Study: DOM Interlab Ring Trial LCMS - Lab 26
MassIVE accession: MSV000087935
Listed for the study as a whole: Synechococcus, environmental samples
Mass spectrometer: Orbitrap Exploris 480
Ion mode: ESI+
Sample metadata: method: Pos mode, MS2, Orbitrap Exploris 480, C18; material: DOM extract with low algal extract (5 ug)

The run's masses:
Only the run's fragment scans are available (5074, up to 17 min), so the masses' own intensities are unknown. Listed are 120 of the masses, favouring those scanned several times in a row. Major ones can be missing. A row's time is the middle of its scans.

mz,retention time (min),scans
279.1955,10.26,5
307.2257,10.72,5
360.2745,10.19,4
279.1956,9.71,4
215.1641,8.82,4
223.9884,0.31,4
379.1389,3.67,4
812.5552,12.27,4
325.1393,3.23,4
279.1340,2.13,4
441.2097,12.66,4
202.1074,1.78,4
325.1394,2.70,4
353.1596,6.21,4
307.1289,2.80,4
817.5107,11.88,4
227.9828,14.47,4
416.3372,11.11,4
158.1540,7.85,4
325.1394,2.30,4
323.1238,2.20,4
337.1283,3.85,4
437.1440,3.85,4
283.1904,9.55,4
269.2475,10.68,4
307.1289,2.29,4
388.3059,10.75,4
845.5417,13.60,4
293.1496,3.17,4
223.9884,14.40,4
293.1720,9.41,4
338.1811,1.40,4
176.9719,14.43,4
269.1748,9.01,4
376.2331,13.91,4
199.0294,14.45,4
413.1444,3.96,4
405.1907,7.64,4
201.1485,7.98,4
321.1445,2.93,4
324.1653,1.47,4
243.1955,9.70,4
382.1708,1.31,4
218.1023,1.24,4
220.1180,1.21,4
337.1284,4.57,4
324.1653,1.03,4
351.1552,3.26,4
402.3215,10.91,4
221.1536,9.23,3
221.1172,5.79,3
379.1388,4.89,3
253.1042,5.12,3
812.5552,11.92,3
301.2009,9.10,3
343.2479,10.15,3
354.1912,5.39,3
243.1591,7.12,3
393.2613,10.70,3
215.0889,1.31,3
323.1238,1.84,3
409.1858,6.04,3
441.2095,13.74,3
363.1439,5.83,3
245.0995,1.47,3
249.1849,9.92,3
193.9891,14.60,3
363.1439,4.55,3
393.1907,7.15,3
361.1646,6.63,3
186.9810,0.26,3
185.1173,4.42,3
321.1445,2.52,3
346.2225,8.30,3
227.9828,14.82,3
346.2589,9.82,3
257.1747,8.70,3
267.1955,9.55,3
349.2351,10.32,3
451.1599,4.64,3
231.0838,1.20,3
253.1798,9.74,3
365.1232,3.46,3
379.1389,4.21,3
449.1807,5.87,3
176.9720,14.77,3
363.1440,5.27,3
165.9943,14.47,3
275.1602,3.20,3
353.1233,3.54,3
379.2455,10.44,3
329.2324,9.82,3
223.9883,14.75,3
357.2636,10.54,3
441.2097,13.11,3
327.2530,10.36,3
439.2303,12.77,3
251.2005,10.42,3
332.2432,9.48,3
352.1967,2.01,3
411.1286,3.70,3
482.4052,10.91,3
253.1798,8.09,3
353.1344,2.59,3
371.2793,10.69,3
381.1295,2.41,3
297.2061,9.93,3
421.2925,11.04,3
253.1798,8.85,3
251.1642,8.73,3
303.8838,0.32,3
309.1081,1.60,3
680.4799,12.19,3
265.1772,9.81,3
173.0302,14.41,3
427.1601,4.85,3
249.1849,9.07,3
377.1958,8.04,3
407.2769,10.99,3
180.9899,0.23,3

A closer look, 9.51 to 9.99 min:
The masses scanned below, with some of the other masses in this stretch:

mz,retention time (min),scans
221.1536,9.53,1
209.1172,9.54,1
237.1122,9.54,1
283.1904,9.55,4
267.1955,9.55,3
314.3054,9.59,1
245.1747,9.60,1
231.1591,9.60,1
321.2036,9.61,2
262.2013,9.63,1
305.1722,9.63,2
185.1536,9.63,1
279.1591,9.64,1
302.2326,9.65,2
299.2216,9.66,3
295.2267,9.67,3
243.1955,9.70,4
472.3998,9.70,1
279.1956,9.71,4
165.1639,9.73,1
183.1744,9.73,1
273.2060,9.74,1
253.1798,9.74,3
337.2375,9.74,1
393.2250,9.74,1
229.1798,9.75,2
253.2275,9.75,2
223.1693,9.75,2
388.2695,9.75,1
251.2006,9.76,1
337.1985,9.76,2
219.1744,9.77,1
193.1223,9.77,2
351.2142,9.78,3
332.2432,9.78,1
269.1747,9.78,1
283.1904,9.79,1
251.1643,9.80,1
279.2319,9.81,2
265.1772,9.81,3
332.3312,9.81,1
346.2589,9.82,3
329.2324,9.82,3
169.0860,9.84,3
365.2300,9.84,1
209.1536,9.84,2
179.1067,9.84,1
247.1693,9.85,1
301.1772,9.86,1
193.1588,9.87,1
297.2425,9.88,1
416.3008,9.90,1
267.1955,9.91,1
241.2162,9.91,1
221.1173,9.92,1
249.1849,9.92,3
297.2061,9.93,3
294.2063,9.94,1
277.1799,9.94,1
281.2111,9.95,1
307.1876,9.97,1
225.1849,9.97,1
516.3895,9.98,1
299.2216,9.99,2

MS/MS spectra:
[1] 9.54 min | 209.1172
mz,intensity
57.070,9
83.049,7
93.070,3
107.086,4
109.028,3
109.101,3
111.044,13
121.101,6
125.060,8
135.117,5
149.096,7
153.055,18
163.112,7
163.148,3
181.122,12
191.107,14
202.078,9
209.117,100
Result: The ion is C12H17O3+. (p = 1.00).
Peaks:
209.117 = precursor
191.107 = C12H15O2+
181.122 = C11H17O2+
163.112 = C11H15O+
153.055 = C8H9O3+
149.096 = C10H13O+
135.117 = C10H15+
125.060 = C7H9O2+
121.101 = C9H13+
111.044 = C6H7O2+
109.101 = C8H13+
109.028 = C6H5O2+
107.086 = C8H11+
93.070 = C7H9+
83.049 = C5H7O+
57.070 = C4H9+

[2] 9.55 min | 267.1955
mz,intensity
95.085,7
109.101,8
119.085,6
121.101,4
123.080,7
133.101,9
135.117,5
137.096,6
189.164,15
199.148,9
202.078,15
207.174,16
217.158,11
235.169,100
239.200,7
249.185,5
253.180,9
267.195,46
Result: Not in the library, but it fragments like Methyl jasmonate (CCC=CCC1C(=O)CCC1CC(=O)OC) offset by +42.0470 = +C3H6. Ion C16H27O3+, neutral C16H26O3. The formula is firmer than the structure.
Peaks:
267.195 = precursor
249.185 = C16H25O2+
235.169 = C15H23O2+
217.158 = C15H21O+
207.174 = C14H23O+
189.164 = C14H21+
137.096 = C9H13O+
135.117 = C10H15+
133.101 = C10H13+
121.101 = C9H13+
119.085 = C9H11+
109.101 = C8H13+
95.085 = C7H11+

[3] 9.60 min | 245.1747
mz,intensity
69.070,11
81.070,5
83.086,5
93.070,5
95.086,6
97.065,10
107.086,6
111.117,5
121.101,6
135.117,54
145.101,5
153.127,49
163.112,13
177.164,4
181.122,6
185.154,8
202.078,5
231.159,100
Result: C13H25O4+; most likely C13H24O4 as [M+H]+. No structure assigned. (p = 1.00). Class: Fatty Acyls.
Ranked candidates for C13H24O4 [M+H]+:
Dimethyl undecanedioate, COC(=O)CCCCCCCCCC(=O)OC, p=14%
12-methoxy-12-oxododecanoic acid, COC(=O)CCCCCCCCCCC(=O)O, p=4%
other, p=82%
Peaks:
231.159 = C12H23O4+
185.154 = C11H21O2+
181.122 = C11H17O2+
163.112 = C11H15O+
153.127 = C10H17O+
145.101 = C11H13+
135.117 = C10H15+
121.101 = C9H13+
111.117 = C8H15+
107.086 = C8H11+
97.065 = C6H9O+
95.086 = C7H11+
93.070 = C7H9+
83.086 = C6H11+
81.070 = C6H9+
69.070 = C5H9+

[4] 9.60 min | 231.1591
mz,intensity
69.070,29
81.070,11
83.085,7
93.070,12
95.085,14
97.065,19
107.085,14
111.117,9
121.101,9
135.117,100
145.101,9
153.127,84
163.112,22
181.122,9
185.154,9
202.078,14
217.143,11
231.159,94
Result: The ion is C12H23O4+. (p = 1.00).
Peaks:
231.159 = precursor
217.143 = C11H21O4+
185.154 = C11H21O2+
181.122 = C11H17O2+
163.112 = C11H15O+
153.127 = C10H17O+
145.101 = C11H13+
135.117 = C10H15+
121.101 = C9H13+
111.117 = C8H15+
107.085 = C8H11+
97.065 = C6H9O+
95.085 = C7H11+
93.070 = C7H9+
83.085 = C6H11+
81.070 = C6H9+
69.070 = C5H9+

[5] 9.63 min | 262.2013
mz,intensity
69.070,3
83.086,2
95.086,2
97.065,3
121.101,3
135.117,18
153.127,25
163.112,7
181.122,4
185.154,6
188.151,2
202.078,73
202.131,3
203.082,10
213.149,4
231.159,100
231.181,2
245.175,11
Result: Elutes with scan 3, and the two masses fit one molecule, C13H24O4, as [M+H]+ there and [M+NH4]+ here. That would make the ion C13H28NO4+.
Ranked candidates for C13H24O4 [M+NH4]+:
Dimethyl undecanedioate, COC(=O)CCCCCCCCCC(=O)OC, p=52%
Brassylic acid, O=C(O)CCCCCCCCCCCC(=O)O, p=3%
12-methoxy-12-oxododecanoic acid, COC(=O)CCCCCCCCCCC(=O)O, p=3%
other, p=42%
Peaks:
245.175 = C13H25O4+
231.159 = C12H23O4+
213.149 = C12H21O3+
185.154 = C11H21O2+
163.112 = C11H15O+
153.127 = C10H17O+
135.117 = C10H15+

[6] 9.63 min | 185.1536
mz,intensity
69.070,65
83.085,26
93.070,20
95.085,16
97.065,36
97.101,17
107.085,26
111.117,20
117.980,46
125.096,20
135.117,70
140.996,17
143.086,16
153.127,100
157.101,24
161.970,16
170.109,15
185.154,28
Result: The ion is C11H21O2+. (p = 1.00).
Peaks:
185.154 = precursor
153.127 = C10H17O+
135.117 = C10H15+
125.096 = C8H13O+
111.117 = C8H15+
107.085 = C8H11+
97.101 = C7H13+
97.065 = C6H9O+
95.085 = C7H11+
93.070 = C7H9+
83.085 = C6H11+
69.070 = C5H9+

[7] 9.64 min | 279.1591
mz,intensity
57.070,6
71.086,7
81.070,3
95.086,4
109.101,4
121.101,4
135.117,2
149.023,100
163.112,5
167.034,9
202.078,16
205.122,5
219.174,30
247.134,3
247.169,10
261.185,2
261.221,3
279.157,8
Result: C16H23O4+; most likely C16H22O4 as [M+H]+. No structure assigned. (p = 1.00). Class: Benzene and substituted derivatives.
Peaks:
279.157 = precursor
205.122 = C13H17O2+
167.034 = C8H7O4+
163.112 = C11H15O+
149.023 = C8H5O3+
109.101 = C8H13+
95.086 = C7H11+
71.086 = C5H11+
57.070 = C4H9+

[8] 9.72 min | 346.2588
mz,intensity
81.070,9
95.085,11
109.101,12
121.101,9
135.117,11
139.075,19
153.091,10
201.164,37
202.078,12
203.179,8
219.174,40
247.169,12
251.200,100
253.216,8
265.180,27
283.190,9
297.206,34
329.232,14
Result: The ion is C18H36NO5+. (p = 1.00).
Peaks:
329.232 = C18H33O5+
297.206 = C17H29O4+
283.190 = C16H27O4+
265.180 = C16H25O3+
253.216 = C16H29O2+
251.200 = C16H27O2+
247.169 = C16H23O2+
219.174 = C15H23O+
203.179 = C15H23+
201.164 = C15H21+
153.091 = C9H13O2+
139.075 = C8H11O2+
135.117 = C10H15+
121.101 = C9H13+
109.101 = C8H13+
95.085 = C7H11+
81.070 = C6H9+

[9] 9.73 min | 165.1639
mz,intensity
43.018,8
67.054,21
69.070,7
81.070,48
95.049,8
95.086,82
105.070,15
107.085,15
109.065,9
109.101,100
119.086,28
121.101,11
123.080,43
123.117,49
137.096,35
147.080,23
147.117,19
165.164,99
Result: The ion is C12H21+. (p = 1.00).
Peaks:
165.164 = precursor
123.117 = C9H15+
121.101 = C9H13+
109.101 = C8H13+
107.085 = C8H11+
95.086 = C7H11+
81.070 = C6H9+
69.070 = C5H9+
67.054 = C5H7+

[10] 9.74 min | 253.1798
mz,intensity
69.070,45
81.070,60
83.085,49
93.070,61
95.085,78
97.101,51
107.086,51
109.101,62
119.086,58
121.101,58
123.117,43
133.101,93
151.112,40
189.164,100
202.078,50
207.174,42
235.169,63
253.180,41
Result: The ion is C15H25O3+. (p = 1.00).
Peaks:
253.180 = precursor
235.169 = C15H23O2+
207.174 = C14H23O+
189.164 = C14H21+
151.112 = C10H15O+
133.101 = C10H13+
123.117 = C9H15+
121.101 = C9H13+
119.086 = C9H11+
109.101 = C8H13+
107.086 = C8H11+
97.101 = C7H13+
95.085 = C7H11+
93.070 = C7H9+
83.085 = C6H11+
81.070 = C6H9+
69.070 = C5H9+

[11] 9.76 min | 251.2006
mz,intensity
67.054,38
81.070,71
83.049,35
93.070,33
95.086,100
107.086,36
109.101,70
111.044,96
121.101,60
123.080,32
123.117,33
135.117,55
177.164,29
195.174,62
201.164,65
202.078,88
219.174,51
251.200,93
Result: The ion is C16H27O2+. (p = 1.00).
Peaks:
251.200 = precursor
219.174 = C15H23O+
201.164 = C15H21+
195.174 = C13H23O+
177.164 = C13H21+
135.117 = C10H15+
123.117 = C9H15+
121.101 = C9H13+
111.044 = C6H7O2+
109.101 = C8H13+
107.086 = C8H11+
95.086 = C7H11+
93.070 = C7H9+
83.049 = C5H7O+
81.070 = C6H9+
67.054 = C5H7+

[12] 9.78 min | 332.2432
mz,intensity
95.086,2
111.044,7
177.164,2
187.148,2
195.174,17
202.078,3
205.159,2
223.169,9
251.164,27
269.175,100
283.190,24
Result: The ion is C17H34NO5+. (p = 1.00).
Peaks:
283.190 = C16H27O4+
269.175 = C15H25O4+
251.164 = C15H23O3+
223.169 = C14H23O2+
195.174 = C13H23O+
111.044 = C6H7O2+

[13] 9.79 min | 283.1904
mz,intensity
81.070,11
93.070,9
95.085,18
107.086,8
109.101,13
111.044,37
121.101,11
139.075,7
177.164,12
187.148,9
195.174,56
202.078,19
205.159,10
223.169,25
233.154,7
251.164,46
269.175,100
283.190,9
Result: The ion is C16H27O4+. (p = 0.99).
Peaks:
283.190 = precursor
269.175 = C15H25O4+
251.164 = C15H23O3+
233.154 = C15H21O2+
223.169 = C14H23O2+
205.159 = C14H21O+
195.174 = C13H23O+
187.148 = C14H19+
177.164 = C13H21+
139.075 = C8H11O2+
121.101 = C9H13+
111.044 = C6H7O2+
109.101 = C8H13+
107.086 = C8H11+
95.085 = C7H11+
93.070 = C7H9+
81.070 = C6H9+

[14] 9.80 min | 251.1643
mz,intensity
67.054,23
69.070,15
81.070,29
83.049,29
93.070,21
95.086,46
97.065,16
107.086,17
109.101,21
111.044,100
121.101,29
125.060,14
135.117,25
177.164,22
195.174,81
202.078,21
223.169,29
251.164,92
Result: The ion is C15H23O3+. (p = 1.00).
Peaks:
251.164 = precursor
223.169 = C14H23O2+
195.174 = C13H23O+
177.164 = C13H21+
135.117 = C10H15+
125.060 = C7H9O2+
121.101 = C9H13+
111.044 = C6H7O2+
109.101 = C8H13+
107.086 = C8H11+
97.065 = C6H9O+
95.086 = C7H11+
93.070 = C7H9+
83.049 = C5H7O+
81.070 = C6H9+
69.070 = C5H9+
67.054 = C5H7+

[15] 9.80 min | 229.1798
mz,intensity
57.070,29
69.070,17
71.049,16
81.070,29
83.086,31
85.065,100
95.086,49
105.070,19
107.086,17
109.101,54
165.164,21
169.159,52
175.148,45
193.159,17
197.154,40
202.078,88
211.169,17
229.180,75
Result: The ion is C13H25O3+. (p = 1.00).
Peaks:
229.180 = precursor
211.169 = C13H23O2+
197.154 = C12H21O2+
193.159 = C13H21O+
175.148 = C13H19+
169.159 = C11H21O+
165.164 = C12H21+
109.101 = C8H13+
107.086 = C8H11+
105.070 = C8H9+
95.086 = C7H11+
85.065 = C5H9O+
83.086 = C6H11+
81.070 = C6H9+
71.049 = C4H7O+
69.070 = C5H9+
57.070 = C4H9+

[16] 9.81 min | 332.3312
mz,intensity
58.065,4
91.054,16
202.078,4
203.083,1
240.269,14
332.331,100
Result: Benzyl-dimethyl-tetradecylammonium, CCCCCCCCCCCCCC[N+](C)(C)Cc1ccccc1 or a close isomer (C23H42N, [M]+). (p = 0.95). Class: Benzene and substituted derivatives.
Peaks:
332.331 = precursor
240.269 = C16H34N+
91.054 = C7H7+
58.065 = C3H8N+

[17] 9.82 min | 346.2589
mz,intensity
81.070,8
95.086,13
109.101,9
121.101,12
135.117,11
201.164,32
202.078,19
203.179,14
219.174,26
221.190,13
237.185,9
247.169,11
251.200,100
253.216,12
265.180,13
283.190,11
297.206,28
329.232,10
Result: The ion is C18H36NO5+. (p = 1.00).
Peaks:
329.232 = C18H33O5+
297.206 = C17H29O4+
283.190 = C16H27O4+
265.180 = C16H25O3+
253.216 = C16H29O2+
251.200 = C16H27O2+
247.169 = C16H23O2+
237.185 = C15H25O2+
221.190 = C15H25O+
219.174 = C15H23O+
203.179 = C15H23+
201.164 = C15H21+
135.117 = C10H15+
121.101 = C9H13+
109.101 = C8H13+
95.086 = C7H11+
81.070 = C6H9+

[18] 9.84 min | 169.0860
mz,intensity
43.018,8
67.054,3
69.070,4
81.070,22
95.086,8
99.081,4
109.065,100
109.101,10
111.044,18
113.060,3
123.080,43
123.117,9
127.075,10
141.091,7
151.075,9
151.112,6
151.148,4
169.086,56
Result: C9H13O3+; most likely C9H12O3 as [M+H]+. No structure assigned. (p = 0.82).
Ranked candidates for C9H12O3 [M+H]+:
3-methyl-2-(3-oxobutyl)-2H-furan-5-one, CC(=O)CCC1OC(=O)C=C1C, p=27%
3,5-dimethyl-5-(2-oxopropyl)furan-2-one, CC(=O)CC1(C)C=C(C)C(=O)O1, p=14%
CC(=O)CCC1=C(C)COC1=O (in silico), p=5%
other, p=54%
Peaks:
169.086 = precursor
151.075 = C9H11O2+
141.091 = C8H13O2+
127.075 = C7H11O2+
111.044 = C6H7O2+
109.065 = C7H9O+
95.086 = C7H11+
81.070 = C6H9+
43.018 = C2H3O+

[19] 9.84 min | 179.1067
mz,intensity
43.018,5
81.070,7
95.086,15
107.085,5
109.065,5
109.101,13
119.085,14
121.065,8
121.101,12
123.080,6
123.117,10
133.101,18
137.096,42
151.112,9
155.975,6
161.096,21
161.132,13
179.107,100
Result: The ion is C11H15O2+. (p = 1.00). Class: Organooxygen compounds.
Peaks:
179.107 = precursor
161.096 = C11H13O+
151.112 = C10H15O+
137.096 = C9H13O+
133.101 = C10H13+
123.117 = C9H15+
121.101 = C9H13+
121.065 = C8H9O+
119.085 = C9H11+
109.101 = C8H13+
109.065 = C7H9O+
107.085 = C8H11+
95.086 = C7H11+
81.070 = C6H9+
43.018 = C2H3O+

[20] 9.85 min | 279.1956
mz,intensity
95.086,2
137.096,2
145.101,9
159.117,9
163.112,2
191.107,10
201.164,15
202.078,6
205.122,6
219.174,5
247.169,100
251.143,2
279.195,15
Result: The ion is C17H27O3+. (p = 1.00).
Peaks:
279.195 = precursor
247.169 = C16H23O2+
219.174 = C15H23O+
205.122 = C13H17O2+
201.164 = C15H21+
191.107 = C12H15O2+
159.117 = C12H15+
145.101 = C11H13+

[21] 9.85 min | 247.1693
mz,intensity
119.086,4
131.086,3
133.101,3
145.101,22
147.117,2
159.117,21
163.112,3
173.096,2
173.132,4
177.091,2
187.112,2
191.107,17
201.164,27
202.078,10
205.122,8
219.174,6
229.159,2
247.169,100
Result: The ion is C16H23O2+. (p = 1.00).
Peaks:
247.169 = precursor
229.159 = C16H21O+
219.174 = C15H23O+
205.122 = C13H17O2+
201.164 = C15H21+
191.107 = C12H15O2+
187.112 = C13H15O+
177.091 = C11H13O2+
173.132 = C13H17+
173.096 = C12H13O+
163.112 = C11H15O+
159.117 = C12H15+
147.117 = C11H15+
145.101 = C11H13+
133.101 = C10H13+
131.086 = C10H11+
119.086 = C9H11+

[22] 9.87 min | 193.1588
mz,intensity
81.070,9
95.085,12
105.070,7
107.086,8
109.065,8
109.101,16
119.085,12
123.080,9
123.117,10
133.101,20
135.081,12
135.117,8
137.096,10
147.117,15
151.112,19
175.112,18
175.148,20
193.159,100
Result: The ion is C13H21O+. (p = 1.00).
Peaks:
193.159 = precursor
175.148 = C13H19+
151.112 = C10H15O+
147.117 = C11H15+
137.096 = C9H13O+
135.117 = C10H15+
135.081 = C9H11O+
133.101 = C10H13+
123.117 = C9H15+
119.085 = C9H11+
109.101 = C8H13+
109.065 = C7H9O+
107.086 = C8H11+
105.070 = C8H9+
95.085 = C7H11+
81.070 = C6H9+

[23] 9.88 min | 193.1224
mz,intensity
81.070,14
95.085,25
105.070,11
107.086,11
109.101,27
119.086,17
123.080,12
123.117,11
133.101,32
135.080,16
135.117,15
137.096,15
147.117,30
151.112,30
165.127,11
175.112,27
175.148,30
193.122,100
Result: The ion is C12H17O2+. (p = 1.00).
Peaks:
193.122 = precursor
175.112 = C12H15O+
165.127 = C11H17O+
151.112 = C10H15O+
147.117 = C11H15+
137.096 = C9H13O+
135.117 = C10H15+
135.080 = C9H11O+
133.101 = C10H13+
123.117 = C9H15+
119.086 = C9H11+
109.101 = C8H13+
107.086 = C8H11+
105.070 = C8H9+
95.085 = C7H11+
81.070 = C6H9+

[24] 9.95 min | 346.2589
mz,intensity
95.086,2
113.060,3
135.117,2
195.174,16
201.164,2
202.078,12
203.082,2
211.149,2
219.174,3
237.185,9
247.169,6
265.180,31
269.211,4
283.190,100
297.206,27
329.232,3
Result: The ion is C18H36NO5+. (p = 1.00).
Peaks:
297.206 = C17H29O4+
283.190 = C16H27O4+
265.180 = C16H25O3+
247.169 = C16H23O2+
237.185 = C15H25O2+
195.174 = C13H23O+

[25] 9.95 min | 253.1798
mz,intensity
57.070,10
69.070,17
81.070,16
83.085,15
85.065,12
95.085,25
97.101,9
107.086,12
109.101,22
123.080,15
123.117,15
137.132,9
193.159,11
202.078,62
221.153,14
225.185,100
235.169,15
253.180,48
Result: The ion is C15H25O3+. (p = 1.00).
Peaks:
253.180 = precursor
235.169 = C15H23O2+
225.185 = C14H25O2+
221.153 = C14H21O2+
193.159 = C13H21O+
137.132 = C10H17+
123.117 = C9H15+
109.101 = C8H13+
107.086 = C8H11+
97.101 = C7H13+
95.085 = C7H11+
85.065 = C5H9O+
83.085 = C6H11+
81.070 = C6H9+
69.070 = C5H9+
57.070 = C4H9+

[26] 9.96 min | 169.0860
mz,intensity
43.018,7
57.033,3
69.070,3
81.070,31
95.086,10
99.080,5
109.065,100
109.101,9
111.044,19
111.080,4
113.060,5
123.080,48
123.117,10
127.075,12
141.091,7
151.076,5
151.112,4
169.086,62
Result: C9H13O3+; most likely C9H12O3 as [M+H]+. No structure assigned. (p = 0.83).
Ranked candidates for C9H12O3 [M+H]+:
3-methyl-2-(3-oxobutyl)-2H-furan-5-one, CC(=O)CCC1OC(=O)C=C1C, p=27%
3,5-dimethyl-5-(2-oxopropyl)furan-2-one, CC(=O)CC1(C)C=C(C)C(=O)O1, p=14%
CC(=O)CCC1=C(C)COC1=O (in silico), p=5%
other, p=54%
Peaks:
169.086 = precursor
151.076 = C9H11O2+
141.091 = C8H13O2+
127.075 = C7H11O2+
113.060 = C6H9O2+
111.044 = C6H7O2+
109.065 = C7H9O+
99.080 = C6H11O+
95.086 = C7H11+
81.070 = C6H9+
43.018 = C2H3O+

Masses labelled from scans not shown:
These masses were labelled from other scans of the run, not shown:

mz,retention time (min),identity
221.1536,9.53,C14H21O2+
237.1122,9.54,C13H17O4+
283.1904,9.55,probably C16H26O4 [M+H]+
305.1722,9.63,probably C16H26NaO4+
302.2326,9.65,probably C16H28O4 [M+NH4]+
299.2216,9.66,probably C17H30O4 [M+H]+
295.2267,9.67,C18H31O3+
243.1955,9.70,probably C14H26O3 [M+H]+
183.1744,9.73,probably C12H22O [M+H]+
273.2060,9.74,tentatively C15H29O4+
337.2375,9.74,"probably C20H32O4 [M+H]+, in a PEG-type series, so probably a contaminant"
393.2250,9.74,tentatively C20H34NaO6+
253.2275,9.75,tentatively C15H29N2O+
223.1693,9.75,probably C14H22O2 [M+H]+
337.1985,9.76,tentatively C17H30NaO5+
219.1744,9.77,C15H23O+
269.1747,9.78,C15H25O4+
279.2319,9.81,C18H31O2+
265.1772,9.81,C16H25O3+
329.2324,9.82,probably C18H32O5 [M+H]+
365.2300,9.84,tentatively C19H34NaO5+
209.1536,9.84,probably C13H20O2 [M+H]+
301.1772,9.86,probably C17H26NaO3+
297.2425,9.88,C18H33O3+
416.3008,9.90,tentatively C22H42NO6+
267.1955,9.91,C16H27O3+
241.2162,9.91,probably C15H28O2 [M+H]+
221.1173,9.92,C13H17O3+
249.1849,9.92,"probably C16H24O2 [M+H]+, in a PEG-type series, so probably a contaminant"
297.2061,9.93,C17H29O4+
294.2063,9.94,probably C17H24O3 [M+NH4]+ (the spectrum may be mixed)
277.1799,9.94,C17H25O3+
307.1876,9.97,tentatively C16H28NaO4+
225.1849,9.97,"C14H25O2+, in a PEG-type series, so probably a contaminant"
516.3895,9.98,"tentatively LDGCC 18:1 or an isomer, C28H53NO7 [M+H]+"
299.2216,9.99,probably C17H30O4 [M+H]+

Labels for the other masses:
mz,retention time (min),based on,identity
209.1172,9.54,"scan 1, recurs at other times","C12H17O3+ (perhaps background, or a peak's tail)"
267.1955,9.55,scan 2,C16H27O3+
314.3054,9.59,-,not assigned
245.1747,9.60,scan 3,probably C13H24O4 [M+H]+
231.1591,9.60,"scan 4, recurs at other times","C12H23O4+ (perhaps background, or a peak's tail)"
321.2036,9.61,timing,probably [M+Na]+ of the molecule that gives 299.2216 (C17H30O4)
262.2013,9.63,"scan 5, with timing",probably [M+NH4]+ of the molecule that gives 245.1747 (C13H24O4)
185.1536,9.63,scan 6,C11H21O2+
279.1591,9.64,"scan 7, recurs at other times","probably C16H22O4 [M+H]+ (perhaps background, or a peak's tail)"
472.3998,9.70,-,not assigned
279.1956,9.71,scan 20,C17H27O3+
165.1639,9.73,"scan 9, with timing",probably [M+H-H2O]+ of the molecule that gives 183.1744 (C12H22O)
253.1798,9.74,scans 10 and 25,C15H25O3+
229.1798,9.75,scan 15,C13H25O3+
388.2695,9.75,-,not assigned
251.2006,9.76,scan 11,C16H27O2+
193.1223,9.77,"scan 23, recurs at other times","C12H17O2+ (perhaps background, or a peak's tail)"
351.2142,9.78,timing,probably [M+Na]+ of the molecule that gives 329.2324 (C18H32O5)
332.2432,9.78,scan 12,C17H34NO5+
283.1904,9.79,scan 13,C16H27O4+
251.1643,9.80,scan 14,C15H23O3+
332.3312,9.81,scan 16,"Benzyl-dimethyl-tetradecylammonium or an isomer, C23H42N [M]+, usually a lab contaminant"
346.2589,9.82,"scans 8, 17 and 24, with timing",probably [M+NH4]+ of the molecule that gives 329.2324 (C18H32O5)
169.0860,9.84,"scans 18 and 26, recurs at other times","probably C9H12O3 [M+H]+ (perhaps background, or a peak's tail)"
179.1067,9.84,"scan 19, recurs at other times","C11H15O2+ (perhaps background, or a peak's tail)"
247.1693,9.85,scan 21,C16H23O2+
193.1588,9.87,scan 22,C13H21O+
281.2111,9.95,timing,probably [M+H-H2O]+ of the molecule that gives 299.2216 (C17H30O4)

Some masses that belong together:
- At 9.60 min, 2 masses probably come from one molecule, C13H24O4: 245.1747 [M+H]+ and 262.2013 [M+NH4]+.
- At 9.66 min, 2 masses probably come from one molecule, C17H30O4: 299.2216 [M+H]+ and 321.2036 [M+Na]+.
- At 9.73 min, 2 masses probably come from one molecule, C12H22O: 183.1744 [M+H]+ and 165.1639 [M+H-H2O]+.
- At 9.82 min, 3 masses probably come from one molecule, C18H32O5: 329.2324 [M+H]+, 351.2142 [M+Na]+ and 346.2589 [M+NH4]+.
- At 9.99 min, 2 masses probably come from one molecule, C17H30O4: 299.2216 [M+H]+ and 281.2111 [M+H-H2O]+.